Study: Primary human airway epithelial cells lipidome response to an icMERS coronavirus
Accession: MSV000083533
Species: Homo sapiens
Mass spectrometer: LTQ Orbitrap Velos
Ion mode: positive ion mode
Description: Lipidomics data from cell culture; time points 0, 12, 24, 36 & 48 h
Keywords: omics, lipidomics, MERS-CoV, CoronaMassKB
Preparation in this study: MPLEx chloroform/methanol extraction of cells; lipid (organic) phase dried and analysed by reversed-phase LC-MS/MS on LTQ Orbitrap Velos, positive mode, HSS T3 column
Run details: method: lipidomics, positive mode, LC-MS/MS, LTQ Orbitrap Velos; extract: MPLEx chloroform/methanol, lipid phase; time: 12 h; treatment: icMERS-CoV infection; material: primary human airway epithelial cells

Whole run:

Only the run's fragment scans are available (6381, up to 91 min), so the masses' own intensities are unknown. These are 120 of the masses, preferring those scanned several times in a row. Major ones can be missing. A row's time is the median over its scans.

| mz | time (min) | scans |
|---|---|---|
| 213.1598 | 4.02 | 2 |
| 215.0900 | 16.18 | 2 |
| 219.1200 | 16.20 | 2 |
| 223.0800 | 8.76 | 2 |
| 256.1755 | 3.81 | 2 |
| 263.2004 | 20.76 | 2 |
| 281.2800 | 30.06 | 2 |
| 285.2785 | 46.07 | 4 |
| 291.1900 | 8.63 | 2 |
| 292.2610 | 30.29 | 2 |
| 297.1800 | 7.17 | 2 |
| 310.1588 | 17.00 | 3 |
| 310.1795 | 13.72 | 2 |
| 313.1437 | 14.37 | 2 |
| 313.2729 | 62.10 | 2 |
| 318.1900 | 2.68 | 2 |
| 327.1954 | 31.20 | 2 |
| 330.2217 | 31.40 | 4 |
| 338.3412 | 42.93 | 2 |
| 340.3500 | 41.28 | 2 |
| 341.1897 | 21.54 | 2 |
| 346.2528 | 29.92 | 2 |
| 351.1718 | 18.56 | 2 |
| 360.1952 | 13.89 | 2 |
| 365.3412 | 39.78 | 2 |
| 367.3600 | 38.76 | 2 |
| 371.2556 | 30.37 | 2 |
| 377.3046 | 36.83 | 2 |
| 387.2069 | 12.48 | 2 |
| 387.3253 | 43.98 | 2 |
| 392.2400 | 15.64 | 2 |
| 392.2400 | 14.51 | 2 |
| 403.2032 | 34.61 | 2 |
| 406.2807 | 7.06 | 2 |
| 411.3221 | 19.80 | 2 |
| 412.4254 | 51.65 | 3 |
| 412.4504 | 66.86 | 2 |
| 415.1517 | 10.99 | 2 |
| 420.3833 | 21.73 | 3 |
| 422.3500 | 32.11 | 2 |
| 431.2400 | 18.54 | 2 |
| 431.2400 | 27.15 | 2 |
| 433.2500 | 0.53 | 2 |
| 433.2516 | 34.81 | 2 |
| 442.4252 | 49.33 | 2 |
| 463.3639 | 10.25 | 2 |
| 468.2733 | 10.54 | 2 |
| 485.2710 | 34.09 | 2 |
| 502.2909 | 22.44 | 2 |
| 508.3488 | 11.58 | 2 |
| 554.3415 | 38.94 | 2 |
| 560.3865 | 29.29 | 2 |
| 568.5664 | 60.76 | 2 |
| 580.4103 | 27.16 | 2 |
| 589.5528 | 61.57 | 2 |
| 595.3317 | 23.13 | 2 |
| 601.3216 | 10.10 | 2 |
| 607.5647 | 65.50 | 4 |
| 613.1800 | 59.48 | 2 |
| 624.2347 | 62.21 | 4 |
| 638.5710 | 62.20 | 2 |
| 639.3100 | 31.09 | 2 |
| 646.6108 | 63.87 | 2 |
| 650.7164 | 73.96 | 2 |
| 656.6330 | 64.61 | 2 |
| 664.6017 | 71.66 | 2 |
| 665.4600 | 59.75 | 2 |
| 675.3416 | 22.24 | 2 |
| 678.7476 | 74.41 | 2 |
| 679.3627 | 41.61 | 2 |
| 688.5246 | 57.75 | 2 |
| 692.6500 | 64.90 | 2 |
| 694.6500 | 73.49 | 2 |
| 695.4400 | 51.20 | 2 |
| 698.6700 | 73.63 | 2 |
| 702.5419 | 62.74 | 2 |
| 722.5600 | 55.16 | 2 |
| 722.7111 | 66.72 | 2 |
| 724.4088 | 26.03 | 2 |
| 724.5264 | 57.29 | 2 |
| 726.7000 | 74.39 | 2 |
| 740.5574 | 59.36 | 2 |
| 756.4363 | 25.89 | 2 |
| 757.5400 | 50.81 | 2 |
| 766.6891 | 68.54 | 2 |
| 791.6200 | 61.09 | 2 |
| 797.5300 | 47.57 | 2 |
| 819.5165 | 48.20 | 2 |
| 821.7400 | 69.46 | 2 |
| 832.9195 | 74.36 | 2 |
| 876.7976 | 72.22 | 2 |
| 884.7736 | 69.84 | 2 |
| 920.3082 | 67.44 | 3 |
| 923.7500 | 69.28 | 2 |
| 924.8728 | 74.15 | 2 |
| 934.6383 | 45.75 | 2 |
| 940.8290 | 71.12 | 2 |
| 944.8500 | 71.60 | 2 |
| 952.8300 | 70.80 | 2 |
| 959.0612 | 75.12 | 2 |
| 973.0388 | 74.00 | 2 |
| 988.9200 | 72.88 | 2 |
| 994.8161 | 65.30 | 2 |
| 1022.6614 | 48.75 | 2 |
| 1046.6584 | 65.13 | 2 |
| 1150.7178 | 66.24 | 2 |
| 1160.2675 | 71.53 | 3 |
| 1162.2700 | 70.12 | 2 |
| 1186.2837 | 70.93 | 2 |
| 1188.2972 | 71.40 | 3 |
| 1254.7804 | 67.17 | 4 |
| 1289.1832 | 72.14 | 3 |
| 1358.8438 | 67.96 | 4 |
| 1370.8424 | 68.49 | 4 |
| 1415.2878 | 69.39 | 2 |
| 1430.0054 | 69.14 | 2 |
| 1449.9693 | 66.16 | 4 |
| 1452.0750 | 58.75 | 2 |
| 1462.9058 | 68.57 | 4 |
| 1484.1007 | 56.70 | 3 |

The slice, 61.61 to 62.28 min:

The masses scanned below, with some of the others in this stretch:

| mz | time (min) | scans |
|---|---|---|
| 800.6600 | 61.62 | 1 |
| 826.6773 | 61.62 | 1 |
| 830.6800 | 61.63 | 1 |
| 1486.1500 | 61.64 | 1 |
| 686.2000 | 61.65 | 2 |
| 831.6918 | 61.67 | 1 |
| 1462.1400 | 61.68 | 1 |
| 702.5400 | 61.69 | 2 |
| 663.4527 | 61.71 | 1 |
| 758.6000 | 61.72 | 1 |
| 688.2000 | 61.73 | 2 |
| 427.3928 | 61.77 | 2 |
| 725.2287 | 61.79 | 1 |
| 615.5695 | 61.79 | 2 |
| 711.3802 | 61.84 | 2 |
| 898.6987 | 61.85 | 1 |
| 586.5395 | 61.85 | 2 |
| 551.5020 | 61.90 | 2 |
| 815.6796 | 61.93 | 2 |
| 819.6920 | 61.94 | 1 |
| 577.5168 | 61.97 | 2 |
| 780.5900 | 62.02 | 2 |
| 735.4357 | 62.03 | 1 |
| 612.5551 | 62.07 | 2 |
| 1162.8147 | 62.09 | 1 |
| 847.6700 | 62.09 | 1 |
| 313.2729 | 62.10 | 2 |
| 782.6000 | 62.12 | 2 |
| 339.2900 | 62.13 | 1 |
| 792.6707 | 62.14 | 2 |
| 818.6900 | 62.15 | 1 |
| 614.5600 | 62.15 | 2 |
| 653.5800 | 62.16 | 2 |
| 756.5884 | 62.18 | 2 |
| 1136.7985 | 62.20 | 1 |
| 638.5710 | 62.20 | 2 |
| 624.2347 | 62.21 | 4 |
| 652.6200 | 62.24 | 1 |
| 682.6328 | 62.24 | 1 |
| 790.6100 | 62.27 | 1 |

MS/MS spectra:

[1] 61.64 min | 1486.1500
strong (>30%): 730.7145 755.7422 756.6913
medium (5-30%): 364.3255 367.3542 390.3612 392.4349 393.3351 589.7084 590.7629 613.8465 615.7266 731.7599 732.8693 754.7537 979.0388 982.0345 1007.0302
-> Tentative composition C82H164N2NaO14P2+. Another ion of the same compound would help confirm this. Some main peaks are unassigned, so the spectrum may be mixed.

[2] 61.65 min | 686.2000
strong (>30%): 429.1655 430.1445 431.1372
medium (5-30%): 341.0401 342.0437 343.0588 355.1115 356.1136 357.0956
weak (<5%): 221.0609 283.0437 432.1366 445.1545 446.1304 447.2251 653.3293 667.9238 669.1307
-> Reads as siloxane background ion. A better scan would help confirm this. Confidence 0.93.

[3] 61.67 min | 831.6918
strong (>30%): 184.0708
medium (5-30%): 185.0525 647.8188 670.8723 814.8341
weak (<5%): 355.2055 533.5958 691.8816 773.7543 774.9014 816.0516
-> Tentative composition C47H96N2O7P+.

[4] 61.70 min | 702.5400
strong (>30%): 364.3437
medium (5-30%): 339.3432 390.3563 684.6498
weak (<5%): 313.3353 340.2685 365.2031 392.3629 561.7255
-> Composition C39H77NO7P+; not identified further. A better scan would help confirm this. Some main peaks are unassigned, so the spectrum may be mixed.

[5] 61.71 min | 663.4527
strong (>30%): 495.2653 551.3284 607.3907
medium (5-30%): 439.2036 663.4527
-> Likely Tris(2,4-di-tert-butylphenyl)phosphate, CC(C)(C)c1ccc(OP(=O)(Oc2ccc(C(C)(C)C)cc2C(C)(C)C)Oc2ccc(C(C)(C)C)cc2C(C)(C)C)c(C(C)(C)C)c1 (C42H63O4P, [M+H]+). Confidence 0.80.
Ranked candidates for C42H63O4P [M+H]+: Tris(2,4-di-tert-butylphenyl)phosphate, CC(C)(C)c1ccc(OP(=O)(Oc2ccc(C(C)(C)C)cc2C(C)(C)C)Oc2ccc(C(C)(C)C)cc2C(C)(C)C)c(C(C)(C)C)c1: 0.80; tris(3,5-ditert-butylphenyl) phosphate, CC(C)(C)c1cc(OP(=O)(Oc2cc(C(C)(C)C)cc(C(C)(C)C)c2)Oc2cc(C(C)(C)C)cc(C(C)(C)C)c2)cc(C(C)(C)C)c1: 0.04; not listed: 0.16
Peaks: m/z 663.4527 C42H64O4P+ precursor; m/z 607.3907 C38H56O4P+ (C4H8 lost); m/z 551.3284 C34H48O4P+; m/z 495.2653 C30H40O4P+; m/z 439.2036 C26H32O4P+

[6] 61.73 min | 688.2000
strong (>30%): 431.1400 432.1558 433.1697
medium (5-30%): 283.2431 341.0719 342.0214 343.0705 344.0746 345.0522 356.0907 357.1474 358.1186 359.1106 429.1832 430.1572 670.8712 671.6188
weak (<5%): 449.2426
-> Ranked ion formulas (unconfirmed): C29H39NO16P+ 0.14; C36H34NO13+ 0.10.

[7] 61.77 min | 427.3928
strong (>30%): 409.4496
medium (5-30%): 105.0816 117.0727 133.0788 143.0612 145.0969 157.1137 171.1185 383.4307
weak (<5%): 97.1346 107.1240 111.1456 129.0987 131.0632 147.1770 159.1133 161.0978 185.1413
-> Composition C30H51O+; not identified further. A better scan would help confirm this. Some main peaks are unassigned, so the spectrum may be mixed.

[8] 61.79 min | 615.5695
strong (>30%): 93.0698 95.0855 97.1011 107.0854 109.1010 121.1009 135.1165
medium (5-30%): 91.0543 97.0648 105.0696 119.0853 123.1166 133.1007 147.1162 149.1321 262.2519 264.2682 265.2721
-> Ranked ion formulas (unconfirmed): C41H75O3+ 0.66; C36H75N2O5+ 0.12. If right, neutral C41H74O3, [M+H]+. If C41H75O3+: peaks explained: 149.1321 C11H17+, 147.1162 C11H15+, 135.1165 C10H15+, 133.1007 C10H13+, 123.1166 C9H15+, 121.1009 C9H13+, 119.0853 C9H11+, 109.1010 C8H13+, 107.0854 C8H11+, 105.0696 C8H9+, 97.1011 C7H13+, 97.0648 C6H9O+, 95.0855 C7H11+, 93.0698 C7H9+, 91.0543 C7H7+.

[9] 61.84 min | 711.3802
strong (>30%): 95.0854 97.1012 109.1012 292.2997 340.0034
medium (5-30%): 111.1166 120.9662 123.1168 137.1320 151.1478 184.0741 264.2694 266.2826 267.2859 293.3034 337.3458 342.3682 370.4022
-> Small ions: 151.1478 C11H19+, 137.1320 C10H17+, 123.1168 C9H15+, 111.1166 C8H15+, 109.1012 C8H13+, 97.1012 C7H13+, 95.0854 C7H11+.

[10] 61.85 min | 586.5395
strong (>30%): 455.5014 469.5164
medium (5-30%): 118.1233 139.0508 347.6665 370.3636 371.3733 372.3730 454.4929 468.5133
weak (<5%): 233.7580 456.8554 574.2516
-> Tentative composition C35H72NO5+. A better scan would help confirm this.

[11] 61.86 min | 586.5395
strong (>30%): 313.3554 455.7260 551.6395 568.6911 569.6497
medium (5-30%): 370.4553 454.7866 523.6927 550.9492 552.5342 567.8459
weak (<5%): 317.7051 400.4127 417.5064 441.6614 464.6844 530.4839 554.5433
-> Tentative composition C35H72NO5+. Some main peaks are unassigned, so the spectrum may be mixed.

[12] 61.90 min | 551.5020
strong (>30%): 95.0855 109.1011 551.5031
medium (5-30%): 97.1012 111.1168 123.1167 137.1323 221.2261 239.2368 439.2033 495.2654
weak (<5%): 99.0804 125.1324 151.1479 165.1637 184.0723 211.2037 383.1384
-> Composition C35H67O4+; not identified further. Confidence 1.00.
Peaks: m/z 551.5031 C35H67O4+ precursor; m/z 239.2368 C16H31O+; m/z 221.2261 C16H29+; m/z 165.1637 C12H21+; m/z 151.1479 C11H19+; m/z 137.1323 C10H17+; m/z 125.1324 C9H17+; m/z 123.1167 C9H15+; m/z 111.1168 C8H15+; m/z 109.1011 C8H13+; m/z 97.1012 C7H13+; m/z 95.0855 C7H11+

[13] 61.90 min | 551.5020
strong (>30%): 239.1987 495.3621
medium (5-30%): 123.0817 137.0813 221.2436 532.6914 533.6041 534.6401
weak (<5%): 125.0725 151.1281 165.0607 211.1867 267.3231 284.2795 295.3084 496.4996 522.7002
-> Composition C35H67O4+; not identified further. A better scan would help confirm this.

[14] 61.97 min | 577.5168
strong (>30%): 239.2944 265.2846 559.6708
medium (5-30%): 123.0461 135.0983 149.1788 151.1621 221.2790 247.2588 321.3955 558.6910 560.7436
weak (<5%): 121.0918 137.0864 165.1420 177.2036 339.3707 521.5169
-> Composition C37H69O4+; not identified further. A better scan would help confirm this.

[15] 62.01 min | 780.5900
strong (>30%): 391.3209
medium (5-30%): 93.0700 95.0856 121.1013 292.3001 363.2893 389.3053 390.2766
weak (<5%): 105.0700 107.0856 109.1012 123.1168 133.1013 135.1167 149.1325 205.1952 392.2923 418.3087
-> C45H83NO7P+; most likely C45H82NO7P as [M+H]+. No structure assigned. Confidence 0.97.
Peaks: m/z 391.3209 C25H43O3+; m/z 390.2766 C20H41NO4P+; m/z 389.3053 C25H41O3+; m/z 363.2893 C23H39O3+; m/z 292.3001 C20H38N+; m/z 135.1167 C10H15+; m/z 121.1013 C9H13+; m/z 109.1012 C8H13+; m/z 107.0856 C8H11+; m/z 95.0856 C7H11+; m/z 93.0700 C7H9+

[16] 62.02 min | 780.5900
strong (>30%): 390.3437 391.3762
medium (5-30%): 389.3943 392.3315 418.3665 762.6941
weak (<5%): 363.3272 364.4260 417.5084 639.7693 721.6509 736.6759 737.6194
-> Tentative composition C45H83NO7P+. A better scan would help confirm this.

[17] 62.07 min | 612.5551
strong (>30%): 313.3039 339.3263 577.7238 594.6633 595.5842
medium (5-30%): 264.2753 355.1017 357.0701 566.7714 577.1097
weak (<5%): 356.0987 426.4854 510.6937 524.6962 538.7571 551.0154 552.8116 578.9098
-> Tentative composition C37H74NO5+. Some main peaks are unassigned, so the spectrum may be mixed.

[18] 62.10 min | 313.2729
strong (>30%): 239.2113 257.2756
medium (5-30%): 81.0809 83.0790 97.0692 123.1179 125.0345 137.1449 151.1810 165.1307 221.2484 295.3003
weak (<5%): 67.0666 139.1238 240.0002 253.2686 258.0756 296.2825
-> Composition C19H37O3+; not identified further. A better scan would help confirm this. Some main peaks are unassigned, so the spectrum may be mixed.

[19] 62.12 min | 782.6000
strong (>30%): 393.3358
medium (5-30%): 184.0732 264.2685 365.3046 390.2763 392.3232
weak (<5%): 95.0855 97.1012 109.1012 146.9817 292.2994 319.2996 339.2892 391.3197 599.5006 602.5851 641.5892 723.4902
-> C45H85NO7P+; most likely C45H84NO7P as [M+H]+. No structure assigned. Confidence 0.98. Class: Glycerophospholipids.
Peaks: m/z 599.5006 C39H67O4+; m/z 393.3358 C25H45O3+; m/z 391.3197 C25H43O3+; m/z 390.2763 C20H41NO4P+; m/z 365.3046 C23H41O3+; m/z 264.2685 C18H34N+; m/z 184.0732 C5H15NO4P+

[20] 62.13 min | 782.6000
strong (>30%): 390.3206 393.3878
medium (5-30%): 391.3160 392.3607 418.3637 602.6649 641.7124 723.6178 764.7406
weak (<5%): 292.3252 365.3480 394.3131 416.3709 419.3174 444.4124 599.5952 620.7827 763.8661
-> Composition C45H85NO7P+; not identified further. A better scan would help confirm this.

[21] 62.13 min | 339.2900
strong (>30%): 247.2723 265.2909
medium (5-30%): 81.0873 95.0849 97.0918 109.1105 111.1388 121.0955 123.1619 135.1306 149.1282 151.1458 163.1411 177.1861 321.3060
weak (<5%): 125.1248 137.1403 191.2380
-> Composition C21H39O3+; not identified further. A better scan would help confirm this.

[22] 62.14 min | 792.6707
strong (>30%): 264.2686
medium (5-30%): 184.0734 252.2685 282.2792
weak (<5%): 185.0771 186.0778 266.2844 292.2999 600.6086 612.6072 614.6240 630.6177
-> Likely the lipid HexCer 42:2;O2 (C48H91NO8, [M+H-H2O]+). Confidence 0.82.
Peaks: m/z 614.6240 C42H80NO+; m/z 282.2792 C18H36NO+; m/z 264.2686 C18H34N+; m/z 252.2685 C17H34N+

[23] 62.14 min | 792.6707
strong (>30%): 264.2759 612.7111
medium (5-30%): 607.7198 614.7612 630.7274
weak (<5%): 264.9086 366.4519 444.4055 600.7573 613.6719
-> Composition C48H90NO7+; not identified further. A better scan would help confirm this. Some main peaks are unassigned, so the spectrum may be mixed.

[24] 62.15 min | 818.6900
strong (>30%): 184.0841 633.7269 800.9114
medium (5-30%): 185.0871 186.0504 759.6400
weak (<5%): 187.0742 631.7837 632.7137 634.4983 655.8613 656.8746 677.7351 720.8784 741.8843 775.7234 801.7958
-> Tentative composition C50H92NO7+. A better scan would help confirm this. Some main peaks are unassigned, so the spectrum may be mixed.

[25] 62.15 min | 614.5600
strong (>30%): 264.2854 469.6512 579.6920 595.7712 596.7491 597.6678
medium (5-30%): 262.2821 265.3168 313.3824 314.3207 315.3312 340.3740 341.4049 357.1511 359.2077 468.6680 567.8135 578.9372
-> Reads as inorganic or metal-containing ion. Confidence 0.65.

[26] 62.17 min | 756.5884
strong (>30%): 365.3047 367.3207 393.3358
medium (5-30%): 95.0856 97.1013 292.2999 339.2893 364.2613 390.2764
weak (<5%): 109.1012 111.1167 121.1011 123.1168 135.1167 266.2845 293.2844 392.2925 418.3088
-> Composition C43H83NO7P+; not identified further. Confidence 0.98. Class: Glycerophospholipids.
Peaks: m/z 418.3088 C22H45NO4P+; m/z 393.3358 C25H45O3+; m/z 390.2764 C20H41NO4P+; m/z 367.3207 C23H43O3+; m/z 365.3047 C23H41O3+; m/z 339.2893 C21H39O3+; m/z 292.2999 C20H38N+; m/z 121.1011 C9H13+; m/z 109.1012 C8H13+; m/z 97.1013 C7H13+; m/z 95.0856 C7H11+

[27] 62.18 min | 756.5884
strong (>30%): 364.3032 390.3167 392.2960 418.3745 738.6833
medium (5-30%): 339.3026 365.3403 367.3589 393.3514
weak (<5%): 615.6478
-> Tentative composition C43H83NO7P+. Confidence 0.61.
Peaks: m/z 392.2960 C27H38NO+; m/z 390.3167 C28H40N+; m/z 367.3589 C24H47O2+; m/z 365.3403 C24H45O2+; m/z 339.3026 C25H39+

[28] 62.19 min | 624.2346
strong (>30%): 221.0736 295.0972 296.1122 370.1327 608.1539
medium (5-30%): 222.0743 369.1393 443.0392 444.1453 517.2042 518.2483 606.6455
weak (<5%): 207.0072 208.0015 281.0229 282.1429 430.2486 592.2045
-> Reads as siloxane background ion. A better scan would help confirm this. Confidence 0.93.

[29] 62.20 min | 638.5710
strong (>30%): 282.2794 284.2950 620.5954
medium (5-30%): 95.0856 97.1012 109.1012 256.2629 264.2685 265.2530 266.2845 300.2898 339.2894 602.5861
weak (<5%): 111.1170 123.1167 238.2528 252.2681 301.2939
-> Composition C39H76NO5+; not identified further. Confidence 0.99.
Peaks: m/z 339.2894 C21H39O3+; m/z 300.2898 C18H38NO2+; m/z 284.2950 C18H38NO+; m/z 282.2794 C18H36NO+; m/z 266.2845 C18H36N+; m/z 265.2530 C18H33O+; m/z 264.2685 C18H34N+; m/z 256.2629 C16H34NO+; m/z 252.2681 C17H34N+; m/z 238.2528 C16H32N+; m/z 123.1167 C9H15+; m/z 109.1012 C8H13+; m/z 97.1012 C7H13+; m/z 95.0856 C7H11+

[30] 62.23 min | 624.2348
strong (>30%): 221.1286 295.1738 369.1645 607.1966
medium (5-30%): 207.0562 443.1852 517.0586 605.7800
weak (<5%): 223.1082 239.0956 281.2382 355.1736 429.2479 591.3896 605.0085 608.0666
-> Reads as siloxane background ion. A better scan would help confirm this. Confidence 0.93.

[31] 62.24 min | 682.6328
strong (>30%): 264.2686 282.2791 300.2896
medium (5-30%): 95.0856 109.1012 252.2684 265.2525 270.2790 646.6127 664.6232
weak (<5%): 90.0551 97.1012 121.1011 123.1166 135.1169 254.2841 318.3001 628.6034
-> A weak lead: Cer 42:1;O4, C42H83NO5, [M+H]+. Confidence 0.55.
Peaks: m/z 664.6232 C42H82NO4+ (H2O lost); m/z 646.6127 C42H80NO3+ (2 H2O lost); m/z 300.2896 C18H38NO2+; m/z 282.2791 C18H36NO+; m/z 270.2790 C17H36NO+; m/z 265.2525 C18H33O+; m/z 264.2686 C18H34N+; m/z 252.2684 C17H34N+; m/z 109.1012 C8H13+; m/z 95.0856 C7H11+

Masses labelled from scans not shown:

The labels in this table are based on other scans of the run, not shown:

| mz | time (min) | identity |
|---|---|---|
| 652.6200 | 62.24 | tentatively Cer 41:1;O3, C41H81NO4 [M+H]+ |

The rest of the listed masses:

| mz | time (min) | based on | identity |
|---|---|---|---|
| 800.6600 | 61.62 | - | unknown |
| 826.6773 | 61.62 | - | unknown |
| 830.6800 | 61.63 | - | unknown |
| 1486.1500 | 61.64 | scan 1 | tentatively C82H164N2NaO14P2+ (the spectrum may be mixed) |
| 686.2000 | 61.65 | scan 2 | probably a siloxane background ion |
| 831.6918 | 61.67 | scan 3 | tentatively C47H96N2O7P+ |
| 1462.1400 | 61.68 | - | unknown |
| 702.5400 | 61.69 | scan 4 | probably C39H77NO7P+ (the spectrum may be mixed) |
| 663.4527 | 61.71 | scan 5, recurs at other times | likely Tris(2,4-di-tert-butylphenyl)phosphate, C42H63O4P [M+H]+, usually a lab contaminant (perhaps background, or a peak's tail) |
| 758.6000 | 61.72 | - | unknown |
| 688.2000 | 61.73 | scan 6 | unknown |
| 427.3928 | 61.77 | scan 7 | probably C30H51O+ (the spectrum may be mixed) |
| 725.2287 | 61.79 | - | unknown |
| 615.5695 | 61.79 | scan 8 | unknown |
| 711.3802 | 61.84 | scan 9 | unknown |
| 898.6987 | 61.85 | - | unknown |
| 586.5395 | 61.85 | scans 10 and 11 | tentatively C35H72NO5+ |
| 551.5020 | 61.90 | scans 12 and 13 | C35H67O4+ |
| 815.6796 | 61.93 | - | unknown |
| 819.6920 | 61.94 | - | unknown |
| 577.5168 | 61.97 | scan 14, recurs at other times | probably C37H69O4+ (perhaps background, or a peak's tail) |
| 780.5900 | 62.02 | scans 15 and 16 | probably C45H82NO7P [M+H]+ |
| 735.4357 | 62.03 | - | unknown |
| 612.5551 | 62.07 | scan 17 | tentatively C37H74NO5+ (the spectrum may be mixed) |
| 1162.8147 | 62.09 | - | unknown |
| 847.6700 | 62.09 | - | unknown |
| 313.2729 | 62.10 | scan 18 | probably C19H37O3+ (the spectrum may be mixed) |
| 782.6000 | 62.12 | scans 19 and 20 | probably C45H84NO7P [M+H]+ |
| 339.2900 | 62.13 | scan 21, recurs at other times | probably C21H39O3+ (perhaps background, or a peak's tail) |
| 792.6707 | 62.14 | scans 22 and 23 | likely HexCer 42:2;O2, C48H91NO8 [M+H-H2O]+ |
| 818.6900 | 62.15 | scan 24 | tentatively C50H92NO7+ (the spectrum may be mixed) |
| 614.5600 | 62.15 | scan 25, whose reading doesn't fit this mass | unknown |
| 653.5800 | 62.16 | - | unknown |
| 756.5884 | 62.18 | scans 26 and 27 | C43H83NO7P+ |
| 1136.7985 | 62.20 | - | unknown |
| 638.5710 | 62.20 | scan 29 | C39H76NO5+ |
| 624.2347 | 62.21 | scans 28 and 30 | probably a siloxane background ion |
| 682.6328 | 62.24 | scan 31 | tentatively Cer 42:1;O4, C42H83NO5 [M+H]+ |
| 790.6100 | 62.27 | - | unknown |